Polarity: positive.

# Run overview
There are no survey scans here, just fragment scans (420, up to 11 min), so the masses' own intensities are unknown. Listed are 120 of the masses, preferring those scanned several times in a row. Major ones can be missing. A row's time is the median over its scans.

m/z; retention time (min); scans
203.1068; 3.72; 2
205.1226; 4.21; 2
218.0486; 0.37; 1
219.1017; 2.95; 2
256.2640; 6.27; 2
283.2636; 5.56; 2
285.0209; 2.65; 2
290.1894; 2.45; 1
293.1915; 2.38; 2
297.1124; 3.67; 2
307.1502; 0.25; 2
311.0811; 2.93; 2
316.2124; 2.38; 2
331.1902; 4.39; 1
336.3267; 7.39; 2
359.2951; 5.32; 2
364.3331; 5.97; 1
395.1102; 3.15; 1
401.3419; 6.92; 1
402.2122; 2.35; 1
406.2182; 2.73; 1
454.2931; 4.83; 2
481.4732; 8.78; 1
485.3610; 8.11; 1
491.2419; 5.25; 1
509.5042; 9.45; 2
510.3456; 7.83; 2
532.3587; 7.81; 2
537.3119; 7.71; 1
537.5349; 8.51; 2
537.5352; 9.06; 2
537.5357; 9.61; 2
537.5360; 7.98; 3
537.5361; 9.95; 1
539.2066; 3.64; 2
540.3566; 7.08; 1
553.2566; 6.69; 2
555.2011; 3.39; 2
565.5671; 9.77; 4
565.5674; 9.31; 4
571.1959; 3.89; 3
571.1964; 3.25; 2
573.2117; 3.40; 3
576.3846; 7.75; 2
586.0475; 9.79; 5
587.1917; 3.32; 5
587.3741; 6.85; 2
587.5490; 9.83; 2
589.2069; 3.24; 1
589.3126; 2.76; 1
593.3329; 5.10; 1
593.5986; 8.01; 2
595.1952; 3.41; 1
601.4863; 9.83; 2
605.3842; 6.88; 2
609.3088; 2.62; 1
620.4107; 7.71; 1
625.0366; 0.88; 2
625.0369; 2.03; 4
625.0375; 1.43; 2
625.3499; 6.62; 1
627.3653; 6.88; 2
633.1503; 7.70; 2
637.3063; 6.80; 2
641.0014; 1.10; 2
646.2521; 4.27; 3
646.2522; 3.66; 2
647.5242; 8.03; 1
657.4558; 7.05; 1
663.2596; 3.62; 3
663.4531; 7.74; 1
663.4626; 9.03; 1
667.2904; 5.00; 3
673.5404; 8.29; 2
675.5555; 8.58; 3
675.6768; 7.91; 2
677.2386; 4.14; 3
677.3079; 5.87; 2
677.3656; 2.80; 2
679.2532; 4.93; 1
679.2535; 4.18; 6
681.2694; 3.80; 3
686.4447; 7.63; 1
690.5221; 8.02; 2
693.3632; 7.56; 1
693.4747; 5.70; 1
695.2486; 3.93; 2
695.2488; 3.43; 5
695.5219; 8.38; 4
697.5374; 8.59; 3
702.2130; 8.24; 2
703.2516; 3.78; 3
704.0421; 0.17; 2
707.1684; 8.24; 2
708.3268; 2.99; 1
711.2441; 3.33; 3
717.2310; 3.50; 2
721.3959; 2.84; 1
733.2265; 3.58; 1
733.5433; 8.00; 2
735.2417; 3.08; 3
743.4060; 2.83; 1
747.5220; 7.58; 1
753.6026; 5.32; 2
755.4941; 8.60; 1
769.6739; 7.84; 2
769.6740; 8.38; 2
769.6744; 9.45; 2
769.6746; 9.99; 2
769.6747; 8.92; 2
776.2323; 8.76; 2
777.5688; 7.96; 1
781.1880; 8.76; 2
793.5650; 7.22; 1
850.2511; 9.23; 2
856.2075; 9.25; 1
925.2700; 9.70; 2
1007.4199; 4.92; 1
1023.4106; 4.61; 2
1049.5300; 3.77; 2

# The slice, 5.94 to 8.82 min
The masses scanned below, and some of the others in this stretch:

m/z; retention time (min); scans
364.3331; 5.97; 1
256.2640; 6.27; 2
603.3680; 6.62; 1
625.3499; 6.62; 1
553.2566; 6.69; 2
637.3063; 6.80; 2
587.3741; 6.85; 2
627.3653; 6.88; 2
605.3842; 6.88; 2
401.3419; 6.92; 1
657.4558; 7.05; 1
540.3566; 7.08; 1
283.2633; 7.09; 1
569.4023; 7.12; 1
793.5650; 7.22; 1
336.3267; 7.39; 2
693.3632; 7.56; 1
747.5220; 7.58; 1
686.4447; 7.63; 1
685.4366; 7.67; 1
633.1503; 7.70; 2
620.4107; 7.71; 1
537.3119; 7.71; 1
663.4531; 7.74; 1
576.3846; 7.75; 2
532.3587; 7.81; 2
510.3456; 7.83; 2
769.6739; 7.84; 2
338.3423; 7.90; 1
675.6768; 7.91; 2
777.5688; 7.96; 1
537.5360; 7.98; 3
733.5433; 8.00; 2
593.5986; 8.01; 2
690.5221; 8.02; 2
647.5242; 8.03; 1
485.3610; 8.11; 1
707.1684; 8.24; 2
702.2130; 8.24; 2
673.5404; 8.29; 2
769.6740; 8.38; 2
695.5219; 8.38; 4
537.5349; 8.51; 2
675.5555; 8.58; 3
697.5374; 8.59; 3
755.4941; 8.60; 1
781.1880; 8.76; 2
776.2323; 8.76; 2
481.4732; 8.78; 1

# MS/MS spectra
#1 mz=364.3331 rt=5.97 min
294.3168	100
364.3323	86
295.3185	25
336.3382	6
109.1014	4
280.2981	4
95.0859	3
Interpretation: Ion formula C22H42N3O+; adduct and structure open.
Annotated peaks: 109.1014: C8H13+; 294.3168: C20H40N+ (C2H2N2O lost); 336.3382: C21H42N3+ (CO lost); 364.3323: C22H42N3O+ precursor

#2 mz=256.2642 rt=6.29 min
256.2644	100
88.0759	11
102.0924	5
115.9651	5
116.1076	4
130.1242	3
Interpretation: Ion C16H34NO+, likely [M+H]+ of C16H33NO; structure open.
Ranked candidates for C16H33NO [M+H]+: Palmitamide, CCCCCCCCCCCCCCCC(N)=O 28%; something else 72%
Annotated peaks: 88.0759: C4H10NO+; 102.0924: C5H12NO+; 116.1076: C6H14NO+; 256.2644: C16H34NO+ precursor

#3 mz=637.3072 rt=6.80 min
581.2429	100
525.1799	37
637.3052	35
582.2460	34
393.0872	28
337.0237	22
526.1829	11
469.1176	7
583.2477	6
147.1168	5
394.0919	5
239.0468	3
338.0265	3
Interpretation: Tentative composition C33H51O8P2+.
Ranked candidates for C33H50O8P2 [M+H]+: CC(C)(C)c1ccc(OP2(=O)OCC3(CO2)COP(=O)(Oc2ccc(C(C)(C)C)cc2C(C)(C)C)OC3)c(C(C)(C)C)c1 47%; something else 53%
Annotated peaks: 147.1168: C11H15+; 337.0237: C11H15O8P2+; 393.0872: C15H23O8P2+; 469.1176: C21H27O8P2+; 525.1799: C25H35O8P2+; 581.2429: C29H43O8P2+ (C4H8 lost); 637.3052: C33H51O8P2+ precursor

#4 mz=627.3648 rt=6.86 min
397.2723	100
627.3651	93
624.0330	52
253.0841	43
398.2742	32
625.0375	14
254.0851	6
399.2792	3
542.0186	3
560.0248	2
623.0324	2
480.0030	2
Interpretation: Tentative composition C38H52NaO6+.
Annotated peaks: 253.0841: C14H14NaO3+; 397.2723: C24H38NaO3+; 627.3651: C38H52NaO6+ precursor

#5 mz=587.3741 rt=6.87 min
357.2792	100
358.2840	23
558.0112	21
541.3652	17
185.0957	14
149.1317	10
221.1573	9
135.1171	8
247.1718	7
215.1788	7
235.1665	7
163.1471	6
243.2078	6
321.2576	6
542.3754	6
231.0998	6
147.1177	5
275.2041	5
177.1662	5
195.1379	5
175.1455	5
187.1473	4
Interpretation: Tentative composition C38H51O5+. This ion alone may not settle the call.
Annotated peaks: 135.1171: C10H15+; 147.1177: C11H15+; 149.1317: C11H17+; 185.0957: C13H13O+; 195.1379: C12H19O2+; 215.1788: C16H23+; 321.2576: C24H33+; 357.2792: C24H37O2+

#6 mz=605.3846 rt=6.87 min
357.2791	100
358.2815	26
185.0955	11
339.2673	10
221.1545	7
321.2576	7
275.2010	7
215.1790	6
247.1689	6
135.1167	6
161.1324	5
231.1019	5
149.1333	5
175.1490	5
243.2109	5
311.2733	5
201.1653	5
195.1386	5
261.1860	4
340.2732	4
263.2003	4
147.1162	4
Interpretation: Ion C38H53O6+, likely [M+H]+ of C38H52O6; structure open.
Ranked candidates for C38H52O6 [M+H]+: COc1ccc2cc(C(C)C(=O)OC3CCC4(C)C(CCC5C4CC(O)C4(C)C(C(C)CCC(=O)O)CCC54)C3)ccc2c1 (in silico) 17%; something else 83%
Annotated peaks: 135.1167: C10H15+; 149.1333: C11H17+; 161.1324: C12H17+; 175.1490: C13H19+; 185.0955: C13H13O+; 195.1386: C12H19O2+; 215.1790: C16H23+; 221.1545: C14H21O2+; 231.1019: C14H15O3+; 243.2109: C18H27+; 247.1689: C16H23O2+; 261.1860: C17H25O2+; 275.2010: C18H27O2+; 311.2733: C23H35+; 321.2576: C24H33+; 357.2791: C24H37O2+

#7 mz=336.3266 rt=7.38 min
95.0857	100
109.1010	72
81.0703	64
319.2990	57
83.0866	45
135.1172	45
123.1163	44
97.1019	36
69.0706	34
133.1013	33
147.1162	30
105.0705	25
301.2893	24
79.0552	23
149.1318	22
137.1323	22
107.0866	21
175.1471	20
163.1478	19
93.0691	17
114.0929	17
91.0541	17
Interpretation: Ion C22H42NO+, likely [M+H]+ of C22H41NO; structure open.
Annotated peaks: 69.0706: C5H9+; 79.0552: C6H7+; 81.0703: C6H9+; 91.0541: C7H7+; 93.0691: C7H9+; 95.0857: C7H11+; 97.1019: C7H13+; 105.0705: C8H9+; 107.0866: C8H11+; 109.1010: C8H13+; 123.1163: C9H15+; 133.1013: C10H13+; 135.1172: C10H15+; 137.1323: C10H17+; 147.1162: C11H15+; 149.1318: C11H17+; 163.1478: C12H19+; 301.2893: C22H37+ (H2O + NH3 lost); 319.2990: C22H39O+ (NH3 lost)

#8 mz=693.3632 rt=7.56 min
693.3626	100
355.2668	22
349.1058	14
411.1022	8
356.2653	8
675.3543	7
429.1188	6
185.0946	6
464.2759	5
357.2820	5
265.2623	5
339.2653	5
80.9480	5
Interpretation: C39H48F3N4O4+ fits the precursor's mass; [M+H]+ of C39H47F3N4O4. Structure not assigned.
Annotated peaks: 185.0946: C11H11N3+•; 349.1058: C19H16F3O3+; 357.2820: C19H35F2N4+; 411.1022: C21H15F2N3O4+•; 675.3543: C39H46F3N4O3+ (H2O lost); 693.3626: C39H48F3N4O4+ precursor

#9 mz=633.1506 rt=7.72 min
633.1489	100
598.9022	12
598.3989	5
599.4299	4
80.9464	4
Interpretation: Likely siloxane background ion. This scan alone may not settle the call.

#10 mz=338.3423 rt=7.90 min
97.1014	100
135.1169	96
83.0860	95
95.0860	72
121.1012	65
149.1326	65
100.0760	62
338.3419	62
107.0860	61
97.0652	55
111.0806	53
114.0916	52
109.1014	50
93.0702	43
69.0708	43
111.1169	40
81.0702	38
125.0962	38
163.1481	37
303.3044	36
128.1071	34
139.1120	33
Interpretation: Ion formula C22H44NO+; adduct and structure open. Class: Fatty Acyls.
Annotated peaks: 69.0708: C5H9+; 81.0702: C6H9+; 83.0860: C6H11+; 93.0702: C7H9+; 95.0860: C7H11+; 97.0652: C6H9O+; 97.1014: C7H13+; 100.0760: C5H10NO+; 107.0860: C8H11+; 109.1014: C8H13+; 111.0806: C7H11O+; 111.1169: C8H15+; 114.0916: C6H12NO+; 121.1012: C9H13+; 125.0962: C8H13O+; 128.1071: C7H14NO+; 135.1169: C10H15+; 139.1120: C9H15O+; 149.1326: C11H17+; 163.1481: C12H19+; 303.3044: C22H39+ (H2O + NH3 lost); 338.3419: C22H44NO+ precursor

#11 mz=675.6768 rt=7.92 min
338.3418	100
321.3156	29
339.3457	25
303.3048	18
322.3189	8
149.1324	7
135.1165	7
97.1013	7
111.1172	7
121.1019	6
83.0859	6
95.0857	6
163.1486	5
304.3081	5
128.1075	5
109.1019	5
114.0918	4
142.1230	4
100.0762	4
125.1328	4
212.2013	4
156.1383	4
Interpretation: Ion formula C44H87N2O2+; adduct and structure open.
Annotated peaks: 83.0859: C6H11+; 95.0857: C7H11+; 97.1013: C7H13+; 109.1019: C8H13+; 111.1172: C8H15+; 114.0918: C6H12NO+; 121.1019: C9H13+; 128.1075: C7H14NO+; 135.1165: C10H15+; 142.1230: C8H16NO+; 149.1324: C11H17+; 163.1486: C12H19+; 303.3048: C22H39+; 321.3156: C22H41O+; 338.3418: C22H44NO+

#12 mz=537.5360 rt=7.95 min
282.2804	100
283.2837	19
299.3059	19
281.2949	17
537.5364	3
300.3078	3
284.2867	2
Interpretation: [M+H]+ of C34H68N2O2; a weak lead is N-[2-(hexadecanoylamino)ethyl]hexadecanamide, CCCCCCCCCCCCCCCC(=O)NCCNC(=O)CCCCCCCCCCCCCCC or something close to it. Class: Fatty Acyls.
Annotated peaks: 281.2949: C18H37N2+; 282.2804: C18H36NO+; 299.3059: C18H39N2O+; 537.5364: C34H69N2O2+ precursor

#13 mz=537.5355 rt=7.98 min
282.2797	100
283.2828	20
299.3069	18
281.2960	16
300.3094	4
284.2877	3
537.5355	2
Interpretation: [M+H]+ of C34H68N2O2; a weak lead is N-[2-(hexadecanoylamino)ethyl]hexadecanamide, CCCCCCCCCCCCCCCC(=O)NCCNC(=O)CCCCCCCCCCCCCCC or something close to it. Class: Fatty Acyls.
Annotated peaks: 281.2960: C18H37N2+; 282.2797: C18H36NO+; 299.3069: C18H39N2O+; 537.5355: C34H69N2O2+ precursor

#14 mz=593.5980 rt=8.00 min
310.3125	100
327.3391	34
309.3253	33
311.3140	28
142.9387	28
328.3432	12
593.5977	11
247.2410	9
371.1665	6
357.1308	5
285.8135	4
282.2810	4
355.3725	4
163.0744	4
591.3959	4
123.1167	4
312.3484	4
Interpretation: Ion formula C38H77N2O2+; adduct and structure open. This scan alone may not settle the call.

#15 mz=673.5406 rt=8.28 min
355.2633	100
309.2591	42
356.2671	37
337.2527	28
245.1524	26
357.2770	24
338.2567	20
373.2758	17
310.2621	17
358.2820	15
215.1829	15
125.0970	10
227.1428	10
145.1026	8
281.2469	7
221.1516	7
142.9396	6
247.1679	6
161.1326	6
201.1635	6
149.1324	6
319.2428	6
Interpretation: Ion formula C42H73O6+; adduct and structure open. This scan alone may not settle the call.

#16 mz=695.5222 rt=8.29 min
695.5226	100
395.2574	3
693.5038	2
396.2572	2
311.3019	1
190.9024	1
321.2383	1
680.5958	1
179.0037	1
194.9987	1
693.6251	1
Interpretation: Tentative composition C42H72NaO6+. This scan alone may not settle the call.

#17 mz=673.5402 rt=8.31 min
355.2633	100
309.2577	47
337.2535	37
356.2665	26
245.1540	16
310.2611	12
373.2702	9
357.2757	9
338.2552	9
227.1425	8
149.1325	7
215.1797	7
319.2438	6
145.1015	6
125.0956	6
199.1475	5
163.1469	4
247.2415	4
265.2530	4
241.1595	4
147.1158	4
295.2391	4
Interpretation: Ion C42H73O6+, likely [M+H]+ of C42H72O6; structure open. Class: Steroids and steroid derivatives.
Ranked candidates for C42H72O6 [M+H]+: CCCCCCC(O)CCCCCCCCCCC(=O)OC1CCC2(C)C(CCC3C2CC(=O)C2(C)C(C(C)CCC(=O)O)CCC32)C1 (in silico) 9%; CCCCCCCCC=CCCCCCCCC(=O)OC1CCC2(C)C(C1)CC(O)C1C2CC(O)C2(C)C(C(C)CCC(=O)O)CCC12 7%; something else 84%
Annotated peaks: 125.0956: C8H13O+; 145.1015: C11H13+; 149.1325: C11H17+; 199.1475: C15H19+; 215.1797: C16H23+; 227.1425: C16H19O+; 245.1540: C16H21O2+; 309.2577: C23H33+; 337.2535: C24H33O+; 355.2633: C24H35O2+

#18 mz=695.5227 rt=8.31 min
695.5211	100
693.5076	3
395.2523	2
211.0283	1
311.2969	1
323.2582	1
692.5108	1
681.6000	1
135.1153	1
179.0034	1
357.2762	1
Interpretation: Tentative composition C42H72NaO6+. This scan alone may not settle the call.

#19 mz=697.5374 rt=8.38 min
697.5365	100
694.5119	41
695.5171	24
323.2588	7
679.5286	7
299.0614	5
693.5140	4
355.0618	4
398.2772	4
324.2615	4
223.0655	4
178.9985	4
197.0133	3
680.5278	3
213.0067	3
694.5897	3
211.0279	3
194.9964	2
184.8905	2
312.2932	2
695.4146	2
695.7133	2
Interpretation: Likely inorganic or metal-containing ion.

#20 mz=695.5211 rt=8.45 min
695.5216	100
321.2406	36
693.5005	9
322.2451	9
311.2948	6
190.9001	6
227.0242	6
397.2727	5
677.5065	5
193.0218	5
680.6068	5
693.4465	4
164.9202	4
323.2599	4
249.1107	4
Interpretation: Tentative composition C42H72NaO6+. This scan alone may not settle the call.

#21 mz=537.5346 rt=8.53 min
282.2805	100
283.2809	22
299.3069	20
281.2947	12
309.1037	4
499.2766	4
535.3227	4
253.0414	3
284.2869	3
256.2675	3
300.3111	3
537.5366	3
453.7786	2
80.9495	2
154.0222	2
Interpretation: Ion formula C34H69N2O2+; adduct and structure open. This scan alone may not settle the call.

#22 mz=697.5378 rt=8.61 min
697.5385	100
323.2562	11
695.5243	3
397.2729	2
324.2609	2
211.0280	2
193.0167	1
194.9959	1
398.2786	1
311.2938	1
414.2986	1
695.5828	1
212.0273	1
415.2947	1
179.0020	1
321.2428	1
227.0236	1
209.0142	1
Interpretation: Ion C42H74NaO6+, likely [M+Na]+ of C42H74O6; structure open.
Ranked candidates for C42H74O6 [M+Na]+: CCCCCCC(O)CCCCCCCCCCC(=O)OC1CCC2(C)C(CCC3C2CC(O)C2(C)C(C(C)CCC(=O)O)CCC32)C1 (in silico) 14%; CCCCCCC(O)CCCCCCCCCCC(=O)OC1CCC2(C)C(C1)CC(O)C1C2CCC2(C)C(C(C)CCC(=O)O)CCC12 (in silico) 4%; something else 82%
Annotated peaks: 311.2938: C20H39O2+; 321.2428: C20H33O3+; 323.2562: C18H36NaO3+; 397.2729: C24H38NaO3+; 697.5385: C42H74NaO6+ precursor

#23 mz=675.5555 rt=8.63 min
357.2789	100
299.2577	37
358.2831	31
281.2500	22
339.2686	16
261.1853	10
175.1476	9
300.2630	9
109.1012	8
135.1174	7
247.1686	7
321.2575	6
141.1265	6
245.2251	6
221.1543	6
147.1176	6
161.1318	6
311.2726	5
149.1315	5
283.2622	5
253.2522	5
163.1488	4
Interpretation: Elutes with scan 22, and together they fit one molecule, C42H74O6, as [M+Na]+ there and [M+H]+ here. So this ion is probably C42H75O6+.
Annotated peaks: 109.1012: C8H13+; 135.1174: C10H15+; 147.1176: C11H15+; 161.1318: C12H17+; 163.1488: C12H19+; 175.1476: C13H19+; 221.1543: C14H21O2+; 247.1686: C16H23O2+; 253.2522: C17H33O+; 261.1853: C17H25O2+; 299.2577: C18H35O3+; 311.2726: C23H35+; 321.2575: C24H33+; 339.2686: C24H35O+; 357.2789: C24H37O2+

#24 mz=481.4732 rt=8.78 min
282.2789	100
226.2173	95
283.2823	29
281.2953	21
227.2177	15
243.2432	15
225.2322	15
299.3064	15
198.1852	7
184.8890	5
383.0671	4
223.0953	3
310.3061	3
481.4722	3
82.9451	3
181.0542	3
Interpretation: Ion C30H61N2O2+, likely [M+H]+ of C30H60N2O2; structure open.
Ranked candidates for C30H60N2O2 [M+H]+: CCCCCCCCCCCCCCCC(=O)NCCNC(=O)CCCCCCCCCCC (in silico) 18%; something else 82%
Annotated peaks: 198.1852: C12H24NO+; 225.2322: C14H29N2+; 226.2173: C14H28NO+; 243.2432: C14H31N2O+; 281.2953: C18H37N2+; 282.2789: C18H36NO+; 299.3064: C18H39N2O+; 481.4722: C30H61N2O2+ precursor

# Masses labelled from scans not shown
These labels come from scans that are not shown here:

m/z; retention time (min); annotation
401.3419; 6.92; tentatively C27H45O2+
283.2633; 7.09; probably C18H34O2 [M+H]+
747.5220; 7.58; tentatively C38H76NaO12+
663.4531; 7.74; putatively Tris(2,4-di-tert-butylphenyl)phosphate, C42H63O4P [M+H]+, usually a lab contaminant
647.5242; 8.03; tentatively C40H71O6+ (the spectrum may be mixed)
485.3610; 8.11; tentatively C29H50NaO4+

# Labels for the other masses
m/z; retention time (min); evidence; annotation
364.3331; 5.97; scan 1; C22H42N3O+
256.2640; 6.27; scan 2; probably C16H33NO [M+H]+
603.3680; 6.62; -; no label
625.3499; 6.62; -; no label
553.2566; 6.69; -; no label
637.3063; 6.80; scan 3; tentatively C33H51O8P2+
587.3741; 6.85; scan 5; tentatively C38H51O5+
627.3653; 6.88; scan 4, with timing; probably [M+Na]+ of the molecule that gives 605.3842 (C38H52O6)
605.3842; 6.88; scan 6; probably C38H52O6 [M+H]+
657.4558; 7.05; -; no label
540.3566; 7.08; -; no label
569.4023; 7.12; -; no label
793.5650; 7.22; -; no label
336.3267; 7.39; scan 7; probably C22H41NO [M+H]+
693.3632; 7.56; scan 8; probably C39H47F3N4O4 [M+H]+
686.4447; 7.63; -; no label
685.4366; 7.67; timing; probably [M+Na]+ of the molecule that gives 663.4531 (putatively Tris(2,4-di-tert-butylphenyl)phosphate), usually a lab contaminant
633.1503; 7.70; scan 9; probably a siloxane background ion
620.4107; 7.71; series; likely an ethoxylated polymer, in a series with steps of C2H4O
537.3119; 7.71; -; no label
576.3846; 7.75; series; likely an ethoxylated polymer, in a series with steps of C2H4O
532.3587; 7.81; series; likely an ethoxylated polymer, in a series with steps of C2H4O
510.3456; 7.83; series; likely an ethoxylated polymer, in a series with steps of C2H4O
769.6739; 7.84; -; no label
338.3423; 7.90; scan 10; C22H44NO+
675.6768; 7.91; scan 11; C44H87N2O2+
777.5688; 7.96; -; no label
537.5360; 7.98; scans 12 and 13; tentatively N-[2-(hexadecanoylamino)ethyl]hexadecanamide or an isomer, C34H68N2O2 [M+H]+, usually a lab contaminant
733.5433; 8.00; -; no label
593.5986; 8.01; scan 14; probably C38H77N2O2+
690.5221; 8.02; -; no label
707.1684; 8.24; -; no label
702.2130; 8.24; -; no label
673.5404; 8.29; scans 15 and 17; probably C42H72O6 [M+H]+
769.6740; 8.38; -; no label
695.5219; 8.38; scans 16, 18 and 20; tentatively C42H72NaO6+
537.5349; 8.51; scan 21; probably C34H69N2O2+
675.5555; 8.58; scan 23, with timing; probably [M+H]+ of the molecule that gives 697.5374 (C42H74O6)
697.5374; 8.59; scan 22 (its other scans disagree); probably C42H74O6 [M+Na]+
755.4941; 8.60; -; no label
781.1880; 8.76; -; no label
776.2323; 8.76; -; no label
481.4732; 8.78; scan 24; probably C30H60N2O2 [M+H]+

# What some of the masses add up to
- At 6.88 min, 2 masses probably come from one molecule, C38H52O6: 605.3842 [M+H]+ and 627.3653 [M+Na]+.
- At 7.74 min, 2 masses probably come from one molecule, putatively Tris(2,4-di-tert-butylphenyl)phosphate (C42H63O4P), usually a lab contaminant: 663.4531 [M+H]+ and 685.4366 [M+Na]+.
- At 8.59 min, 2 masses probably come from one molecule, C42H74O6: 697.5374 [M+Na]+ and 675.5555 [M+H]+.